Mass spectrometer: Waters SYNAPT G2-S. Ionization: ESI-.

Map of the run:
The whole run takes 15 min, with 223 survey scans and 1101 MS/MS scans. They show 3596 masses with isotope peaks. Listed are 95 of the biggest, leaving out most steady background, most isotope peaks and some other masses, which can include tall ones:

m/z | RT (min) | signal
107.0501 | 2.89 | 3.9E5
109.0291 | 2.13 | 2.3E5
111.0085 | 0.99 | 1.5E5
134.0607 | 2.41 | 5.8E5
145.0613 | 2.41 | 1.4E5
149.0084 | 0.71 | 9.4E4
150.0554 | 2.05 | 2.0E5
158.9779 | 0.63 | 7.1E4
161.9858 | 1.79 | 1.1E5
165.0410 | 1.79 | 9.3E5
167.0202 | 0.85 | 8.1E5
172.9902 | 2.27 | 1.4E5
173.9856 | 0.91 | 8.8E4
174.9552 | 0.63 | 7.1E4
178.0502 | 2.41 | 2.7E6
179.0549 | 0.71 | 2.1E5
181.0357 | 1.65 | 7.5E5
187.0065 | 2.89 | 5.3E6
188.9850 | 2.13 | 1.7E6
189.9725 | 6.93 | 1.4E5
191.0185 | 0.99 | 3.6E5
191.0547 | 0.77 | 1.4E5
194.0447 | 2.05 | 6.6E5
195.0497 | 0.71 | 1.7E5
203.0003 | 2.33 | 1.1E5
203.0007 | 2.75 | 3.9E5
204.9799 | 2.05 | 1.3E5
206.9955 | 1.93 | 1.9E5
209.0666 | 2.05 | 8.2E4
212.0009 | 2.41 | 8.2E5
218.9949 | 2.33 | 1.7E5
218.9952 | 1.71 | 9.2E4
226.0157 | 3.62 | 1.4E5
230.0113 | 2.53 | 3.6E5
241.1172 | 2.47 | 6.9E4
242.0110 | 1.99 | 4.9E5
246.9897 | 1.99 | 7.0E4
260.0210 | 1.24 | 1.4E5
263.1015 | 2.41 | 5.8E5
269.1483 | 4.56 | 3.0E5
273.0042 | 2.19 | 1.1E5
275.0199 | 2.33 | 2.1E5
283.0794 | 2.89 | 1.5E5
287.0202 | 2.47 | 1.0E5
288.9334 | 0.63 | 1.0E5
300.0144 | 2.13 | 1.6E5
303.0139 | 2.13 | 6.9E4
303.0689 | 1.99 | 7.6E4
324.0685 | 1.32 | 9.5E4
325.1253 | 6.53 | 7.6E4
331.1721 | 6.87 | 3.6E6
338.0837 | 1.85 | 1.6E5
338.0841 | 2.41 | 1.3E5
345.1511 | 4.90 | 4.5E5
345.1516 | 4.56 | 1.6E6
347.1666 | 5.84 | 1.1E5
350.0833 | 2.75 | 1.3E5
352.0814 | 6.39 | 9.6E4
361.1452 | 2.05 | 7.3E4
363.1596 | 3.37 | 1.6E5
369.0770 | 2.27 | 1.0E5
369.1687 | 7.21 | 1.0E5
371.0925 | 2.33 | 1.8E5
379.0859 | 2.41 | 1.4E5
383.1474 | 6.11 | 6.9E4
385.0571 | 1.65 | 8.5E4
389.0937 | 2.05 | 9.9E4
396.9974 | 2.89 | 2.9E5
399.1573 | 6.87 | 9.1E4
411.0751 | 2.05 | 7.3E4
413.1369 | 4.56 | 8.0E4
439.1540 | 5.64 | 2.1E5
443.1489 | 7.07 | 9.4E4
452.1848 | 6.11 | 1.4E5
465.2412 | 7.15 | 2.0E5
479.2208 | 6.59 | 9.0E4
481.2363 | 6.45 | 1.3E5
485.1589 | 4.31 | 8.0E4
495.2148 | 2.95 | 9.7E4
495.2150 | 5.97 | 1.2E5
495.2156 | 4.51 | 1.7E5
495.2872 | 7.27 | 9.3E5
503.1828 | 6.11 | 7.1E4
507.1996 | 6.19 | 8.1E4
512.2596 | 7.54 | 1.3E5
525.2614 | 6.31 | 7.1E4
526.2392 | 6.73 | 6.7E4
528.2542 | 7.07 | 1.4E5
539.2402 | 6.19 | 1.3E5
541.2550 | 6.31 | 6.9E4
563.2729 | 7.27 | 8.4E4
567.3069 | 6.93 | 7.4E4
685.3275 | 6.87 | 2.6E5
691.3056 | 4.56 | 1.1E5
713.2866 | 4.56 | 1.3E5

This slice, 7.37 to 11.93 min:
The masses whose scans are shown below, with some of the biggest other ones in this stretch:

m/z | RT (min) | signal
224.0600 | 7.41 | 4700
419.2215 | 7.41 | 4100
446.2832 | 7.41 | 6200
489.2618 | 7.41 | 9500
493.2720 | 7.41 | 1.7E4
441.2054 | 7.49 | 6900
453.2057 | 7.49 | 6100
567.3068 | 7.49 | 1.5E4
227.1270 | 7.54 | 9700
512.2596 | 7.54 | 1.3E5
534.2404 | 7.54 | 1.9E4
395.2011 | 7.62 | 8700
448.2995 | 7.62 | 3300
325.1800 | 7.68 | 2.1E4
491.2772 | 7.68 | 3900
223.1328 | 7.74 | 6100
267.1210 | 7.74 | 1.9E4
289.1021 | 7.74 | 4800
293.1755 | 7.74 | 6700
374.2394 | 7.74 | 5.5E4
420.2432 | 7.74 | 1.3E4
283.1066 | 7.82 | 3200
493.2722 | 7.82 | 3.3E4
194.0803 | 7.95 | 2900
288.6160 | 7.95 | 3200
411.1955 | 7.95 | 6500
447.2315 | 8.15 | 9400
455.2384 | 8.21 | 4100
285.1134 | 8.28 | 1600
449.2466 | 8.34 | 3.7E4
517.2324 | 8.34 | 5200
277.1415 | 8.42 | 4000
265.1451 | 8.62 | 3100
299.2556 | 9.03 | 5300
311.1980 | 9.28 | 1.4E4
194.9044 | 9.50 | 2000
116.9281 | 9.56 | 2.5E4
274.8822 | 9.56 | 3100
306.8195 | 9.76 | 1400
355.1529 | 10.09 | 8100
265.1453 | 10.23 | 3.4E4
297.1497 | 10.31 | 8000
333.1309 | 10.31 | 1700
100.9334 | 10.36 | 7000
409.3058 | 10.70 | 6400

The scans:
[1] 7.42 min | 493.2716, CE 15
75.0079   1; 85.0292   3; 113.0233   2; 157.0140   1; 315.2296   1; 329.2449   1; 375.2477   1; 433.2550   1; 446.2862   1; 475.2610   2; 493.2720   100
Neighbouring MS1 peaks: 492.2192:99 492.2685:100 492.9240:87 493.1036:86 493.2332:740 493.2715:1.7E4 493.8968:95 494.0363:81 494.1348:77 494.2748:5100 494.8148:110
Ranked ion formulas (unconfirmed): C26H41N2O5S- 0.16. Precursor loses H2O to 475.2610.

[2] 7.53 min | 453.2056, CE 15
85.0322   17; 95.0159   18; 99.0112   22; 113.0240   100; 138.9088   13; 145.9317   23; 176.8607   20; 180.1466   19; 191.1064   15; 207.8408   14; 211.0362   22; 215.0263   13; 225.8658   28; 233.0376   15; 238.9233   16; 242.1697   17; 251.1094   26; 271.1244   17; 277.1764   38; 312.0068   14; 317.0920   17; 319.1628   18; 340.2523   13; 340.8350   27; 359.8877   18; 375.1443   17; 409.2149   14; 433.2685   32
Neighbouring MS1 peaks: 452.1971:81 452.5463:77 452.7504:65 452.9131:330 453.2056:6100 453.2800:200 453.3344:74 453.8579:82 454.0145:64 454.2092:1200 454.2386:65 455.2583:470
Precursor loses CO2 to 409.2149, C6H8O6 to 277.1764.

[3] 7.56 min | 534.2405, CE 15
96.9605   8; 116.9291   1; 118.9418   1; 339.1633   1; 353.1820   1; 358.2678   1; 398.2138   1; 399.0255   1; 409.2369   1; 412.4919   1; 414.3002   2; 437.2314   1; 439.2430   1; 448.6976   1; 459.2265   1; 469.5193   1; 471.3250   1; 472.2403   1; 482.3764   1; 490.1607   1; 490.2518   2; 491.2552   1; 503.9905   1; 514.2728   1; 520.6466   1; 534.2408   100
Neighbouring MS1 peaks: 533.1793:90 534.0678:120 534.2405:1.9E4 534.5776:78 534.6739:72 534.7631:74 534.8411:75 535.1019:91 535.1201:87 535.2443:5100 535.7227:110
Ranked ion formulas (unconfirmed): C24H42NO8P2- 0.17. Precursor loses CO2 to 490.2518.

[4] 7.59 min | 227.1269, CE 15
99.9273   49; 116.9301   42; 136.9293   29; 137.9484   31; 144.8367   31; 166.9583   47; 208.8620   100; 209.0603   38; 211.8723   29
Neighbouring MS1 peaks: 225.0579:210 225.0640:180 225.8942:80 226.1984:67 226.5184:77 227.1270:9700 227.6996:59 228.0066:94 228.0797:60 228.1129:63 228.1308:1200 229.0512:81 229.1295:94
Composition C12H19O4-; not identified further. A better scan would help confirm this. Much of the strong signal is not assigned to this ion.

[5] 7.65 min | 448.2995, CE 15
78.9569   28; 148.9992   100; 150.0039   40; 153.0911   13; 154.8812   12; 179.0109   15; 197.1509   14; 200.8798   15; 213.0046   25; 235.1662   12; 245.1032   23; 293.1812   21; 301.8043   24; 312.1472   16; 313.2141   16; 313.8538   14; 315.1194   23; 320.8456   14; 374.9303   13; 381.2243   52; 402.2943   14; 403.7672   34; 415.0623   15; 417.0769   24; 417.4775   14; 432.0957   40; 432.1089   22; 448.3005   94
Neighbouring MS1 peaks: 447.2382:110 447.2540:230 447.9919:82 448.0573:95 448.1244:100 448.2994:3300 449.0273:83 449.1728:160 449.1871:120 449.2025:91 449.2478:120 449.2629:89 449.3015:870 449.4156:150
Precursor loses CH2O2 to 402.2943.

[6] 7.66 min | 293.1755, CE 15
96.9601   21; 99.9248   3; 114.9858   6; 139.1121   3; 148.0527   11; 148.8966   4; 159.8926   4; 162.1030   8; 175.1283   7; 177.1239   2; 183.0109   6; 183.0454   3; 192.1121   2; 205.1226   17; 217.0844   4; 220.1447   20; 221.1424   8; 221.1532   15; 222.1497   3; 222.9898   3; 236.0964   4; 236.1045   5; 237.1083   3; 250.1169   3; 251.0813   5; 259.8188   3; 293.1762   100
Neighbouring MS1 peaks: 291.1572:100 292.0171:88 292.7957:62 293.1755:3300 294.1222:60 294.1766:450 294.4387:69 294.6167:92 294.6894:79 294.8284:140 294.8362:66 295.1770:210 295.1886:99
Likely formula C17H26O4 ([M-H]-, ion C17H25O4-).

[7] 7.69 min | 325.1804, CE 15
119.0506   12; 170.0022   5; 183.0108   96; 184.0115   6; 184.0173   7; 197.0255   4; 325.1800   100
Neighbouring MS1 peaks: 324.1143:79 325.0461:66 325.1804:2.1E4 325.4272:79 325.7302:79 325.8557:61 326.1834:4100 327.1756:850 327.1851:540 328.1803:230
Probably not a sample metabolite as such: iron adduct ion, FeC12H33N2O4-.

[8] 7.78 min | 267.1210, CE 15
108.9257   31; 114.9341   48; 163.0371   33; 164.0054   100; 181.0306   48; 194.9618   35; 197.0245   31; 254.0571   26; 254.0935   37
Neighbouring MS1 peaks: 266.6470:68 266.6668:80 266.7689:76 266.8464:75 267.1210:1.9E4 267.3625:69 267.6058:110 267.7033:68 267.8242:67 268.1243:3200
Composition C14H19O5-; not identified further. A better scan would help confirm this. Much of the strong signal is not assigned to this ion.

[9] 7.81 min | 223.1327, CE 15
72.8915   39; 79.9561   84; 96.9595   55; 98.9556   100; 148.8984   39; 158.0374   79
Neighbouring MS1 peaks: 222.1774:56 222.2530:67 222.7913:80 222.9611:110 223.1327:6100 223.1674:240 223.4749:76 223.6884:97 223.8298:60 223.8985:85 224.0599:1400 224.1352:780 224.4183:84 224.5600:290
Composition C13H19O3-; not identified further. A better scan would help confirm this. Much of the strong signal is not assigned to this ion.

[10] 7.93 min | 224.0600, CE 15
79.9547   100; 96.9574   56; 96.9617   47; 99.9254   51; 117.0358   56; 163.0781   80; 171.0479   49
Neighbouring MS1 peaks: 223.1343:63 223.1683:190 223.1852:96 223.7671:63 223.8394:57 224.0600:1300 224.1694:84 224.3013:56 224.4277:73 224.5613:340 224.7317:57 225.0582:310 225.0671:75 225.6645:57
Tentative composition C7H14NO5S-. A better scan would help confirm this. Much of the strong signal is not assigned to this ion. The spectrum may be mixed.

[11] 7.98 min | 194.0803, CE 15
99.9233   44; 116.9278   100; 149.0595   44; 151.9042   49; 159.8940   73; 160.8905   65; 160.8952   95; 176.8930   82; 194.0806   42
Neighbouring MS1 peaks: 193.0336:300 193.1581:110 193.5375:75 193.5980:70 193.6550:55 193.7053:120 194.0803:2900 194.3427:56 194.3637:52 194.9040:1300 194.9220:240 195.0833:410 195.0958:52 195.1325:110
Composition C10H12NO3-; not identified further. A better scan would help confirm this. Much of the strong signal is not assigned to this ion.

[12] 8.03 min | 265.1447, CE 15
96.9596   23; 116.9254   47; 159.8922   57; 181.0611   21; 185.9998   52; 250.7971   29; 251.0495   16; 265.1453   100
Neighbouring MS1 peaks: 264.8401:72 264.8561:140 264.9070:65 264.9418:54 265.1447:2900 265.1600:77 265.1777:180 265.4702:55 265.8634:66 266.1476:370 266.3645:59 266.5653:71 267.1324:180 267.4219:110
Tentative composition C15H21O4-. A better scan would help confirm this. Much of the strong signal is not assigned to this ion.

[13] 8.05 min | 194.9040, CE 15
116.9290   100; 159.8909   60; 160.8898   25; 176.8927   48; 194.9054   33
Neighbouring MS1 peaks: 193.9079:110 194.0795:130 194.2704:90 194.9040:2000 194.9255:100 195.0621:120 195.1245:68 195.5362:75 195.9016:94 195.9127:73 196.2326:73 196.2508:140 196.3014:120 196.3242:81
Likely inorganic or metal-containing ion.

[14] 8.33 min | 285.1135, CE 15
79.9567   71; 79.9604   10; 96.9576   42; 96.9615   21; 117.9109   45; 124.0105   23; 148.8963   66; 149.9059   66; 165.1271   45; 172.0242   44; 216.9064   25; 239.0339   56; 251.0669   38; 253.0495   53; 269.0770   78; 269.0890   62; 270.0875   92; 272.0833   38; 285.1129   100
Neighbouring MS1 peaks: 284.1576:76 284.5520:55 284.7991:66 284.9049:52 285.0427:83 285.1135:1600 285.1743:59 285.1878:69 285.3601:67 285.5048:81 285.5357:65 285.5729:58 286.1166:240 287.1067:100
Tentative composition C17H17O4-. A better scan would help confirm this. Much of the strong signal is not assigned to this ion.

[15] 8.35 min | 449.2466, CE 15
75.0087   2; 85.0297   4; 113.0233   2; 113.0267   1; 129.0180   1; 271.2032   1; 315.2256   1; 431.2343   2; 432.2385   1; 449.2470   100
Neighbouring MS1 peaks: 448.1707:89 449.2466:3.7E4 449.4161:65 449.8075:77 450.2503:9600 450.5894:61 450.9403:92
Precursor loses H2O to 431.2343.

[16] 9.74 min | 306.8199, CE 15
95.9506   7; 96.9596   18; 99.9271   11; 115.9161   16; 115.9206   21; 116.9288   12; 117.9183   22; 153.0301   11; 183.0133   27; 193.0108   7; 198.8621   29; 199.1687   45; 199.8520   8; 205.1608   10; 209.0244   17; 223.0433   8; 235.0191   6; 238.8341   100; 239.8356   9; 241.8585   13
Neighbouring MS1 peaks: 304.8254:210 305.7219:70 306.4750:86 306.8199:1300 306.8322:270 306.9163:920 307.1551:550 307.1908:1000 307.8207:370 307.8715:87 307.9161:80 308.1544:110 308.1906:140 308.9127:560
Likely multiply charged ion. This ion alone may not settle the call. The spectrum may be mixed.

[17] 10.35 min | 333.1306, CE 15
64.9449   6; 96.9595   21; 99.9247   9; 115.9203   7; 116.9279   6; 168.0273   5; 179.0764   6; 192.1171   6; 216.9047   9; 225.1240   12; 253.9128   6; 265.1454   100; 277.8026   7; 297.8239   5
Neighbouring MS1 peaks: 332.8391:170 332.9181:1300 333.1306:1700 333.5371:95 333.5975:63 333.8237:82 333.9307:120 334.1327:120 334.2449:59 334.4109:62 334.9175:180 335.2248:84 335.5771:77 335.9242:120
Composition C16H26ClO3S-; not identified further. This ion alone may not settle the call. Much of the strong signal is not assigned to this ion. The spectrum may be mixed.

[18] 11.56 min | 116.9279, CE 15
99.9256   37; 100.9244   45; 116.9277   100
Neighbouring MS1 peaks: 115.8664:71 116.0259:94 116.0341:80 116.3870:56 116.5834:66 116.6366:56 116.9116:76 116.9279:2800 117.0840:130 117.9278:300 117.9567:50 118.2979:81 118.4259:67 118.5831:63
Likely inorganic or metal-containing ion. A better scan would help confirm this.

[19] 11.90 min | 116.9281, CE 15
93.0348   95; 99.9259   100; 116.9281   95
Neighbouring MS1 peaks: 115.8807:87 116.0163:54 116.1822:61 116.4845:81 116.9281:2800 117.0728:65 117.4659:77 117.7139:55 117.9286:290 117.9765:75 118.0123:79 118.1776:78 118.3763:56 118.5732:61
Likely inorganic or metal-containing ion. A better scan would help confirm this.

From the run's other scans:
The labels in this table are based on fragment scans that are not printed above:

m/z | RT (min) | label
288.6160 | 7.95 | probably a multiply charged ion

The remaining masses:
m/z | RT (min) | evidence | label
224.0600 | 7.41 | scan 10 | tentatively C7H14NO5S- (the spectrum may be mixed)
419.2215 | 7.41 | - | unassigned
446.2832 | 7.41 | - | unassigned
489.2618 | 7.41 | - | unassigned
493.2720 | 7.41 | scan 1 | unassigned
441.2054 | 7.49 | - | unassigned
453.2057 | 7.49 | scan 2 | unassigned
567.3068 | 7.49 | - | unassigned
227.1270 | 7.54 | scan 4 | probably C12H19O4- (the spectrum may be mixed)
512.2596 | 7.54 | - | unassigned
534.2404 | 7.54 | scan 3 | unassigned
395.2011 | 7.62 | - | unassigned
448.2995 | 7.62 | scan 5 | unassigned
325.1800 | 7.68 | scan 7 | probably an iron adduct ion
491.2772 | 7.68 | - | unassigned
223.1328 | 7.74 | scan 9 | probably C13H19O3- (the spectrum may be mixed)
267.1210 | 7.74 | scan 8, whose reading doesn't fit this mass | unassigned
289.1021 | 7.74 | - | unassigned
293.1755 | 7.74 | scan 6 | probably C17H26O4 [M-H]-
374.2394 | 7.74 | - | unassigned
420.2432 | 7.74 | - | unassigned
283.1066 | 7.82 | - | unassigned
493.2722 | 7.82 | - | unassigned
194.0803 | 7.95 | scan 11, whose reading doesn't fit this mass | unassigned
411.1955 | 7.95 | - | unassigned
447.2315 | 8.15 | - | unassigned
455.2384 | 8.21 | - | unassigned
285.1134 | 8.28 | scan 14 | tentatively C17H17O4- (the spectrum may be mixed)
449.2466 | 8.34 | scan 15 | unassigned
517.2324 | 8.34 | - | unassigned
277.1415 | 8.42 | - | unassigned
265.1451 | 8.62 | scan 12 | tentatively C15H21O4- (the spectrum may be mixed)
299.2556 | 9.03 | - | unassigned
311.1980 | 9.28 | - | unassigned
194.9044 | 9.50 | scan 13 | probably an inorganic or metal-containing ion
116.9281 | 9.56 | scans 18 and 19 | probably an inorganic or metal-containing ion
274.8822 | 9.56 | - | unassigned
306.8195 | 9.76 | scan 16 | probably a multiply charged ion
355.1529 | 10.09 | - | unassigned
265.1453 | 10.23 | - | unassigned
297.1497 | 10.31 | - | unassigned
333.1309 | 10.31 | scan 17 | probably C16H26ClO3S- (the spectrum may be mixed)
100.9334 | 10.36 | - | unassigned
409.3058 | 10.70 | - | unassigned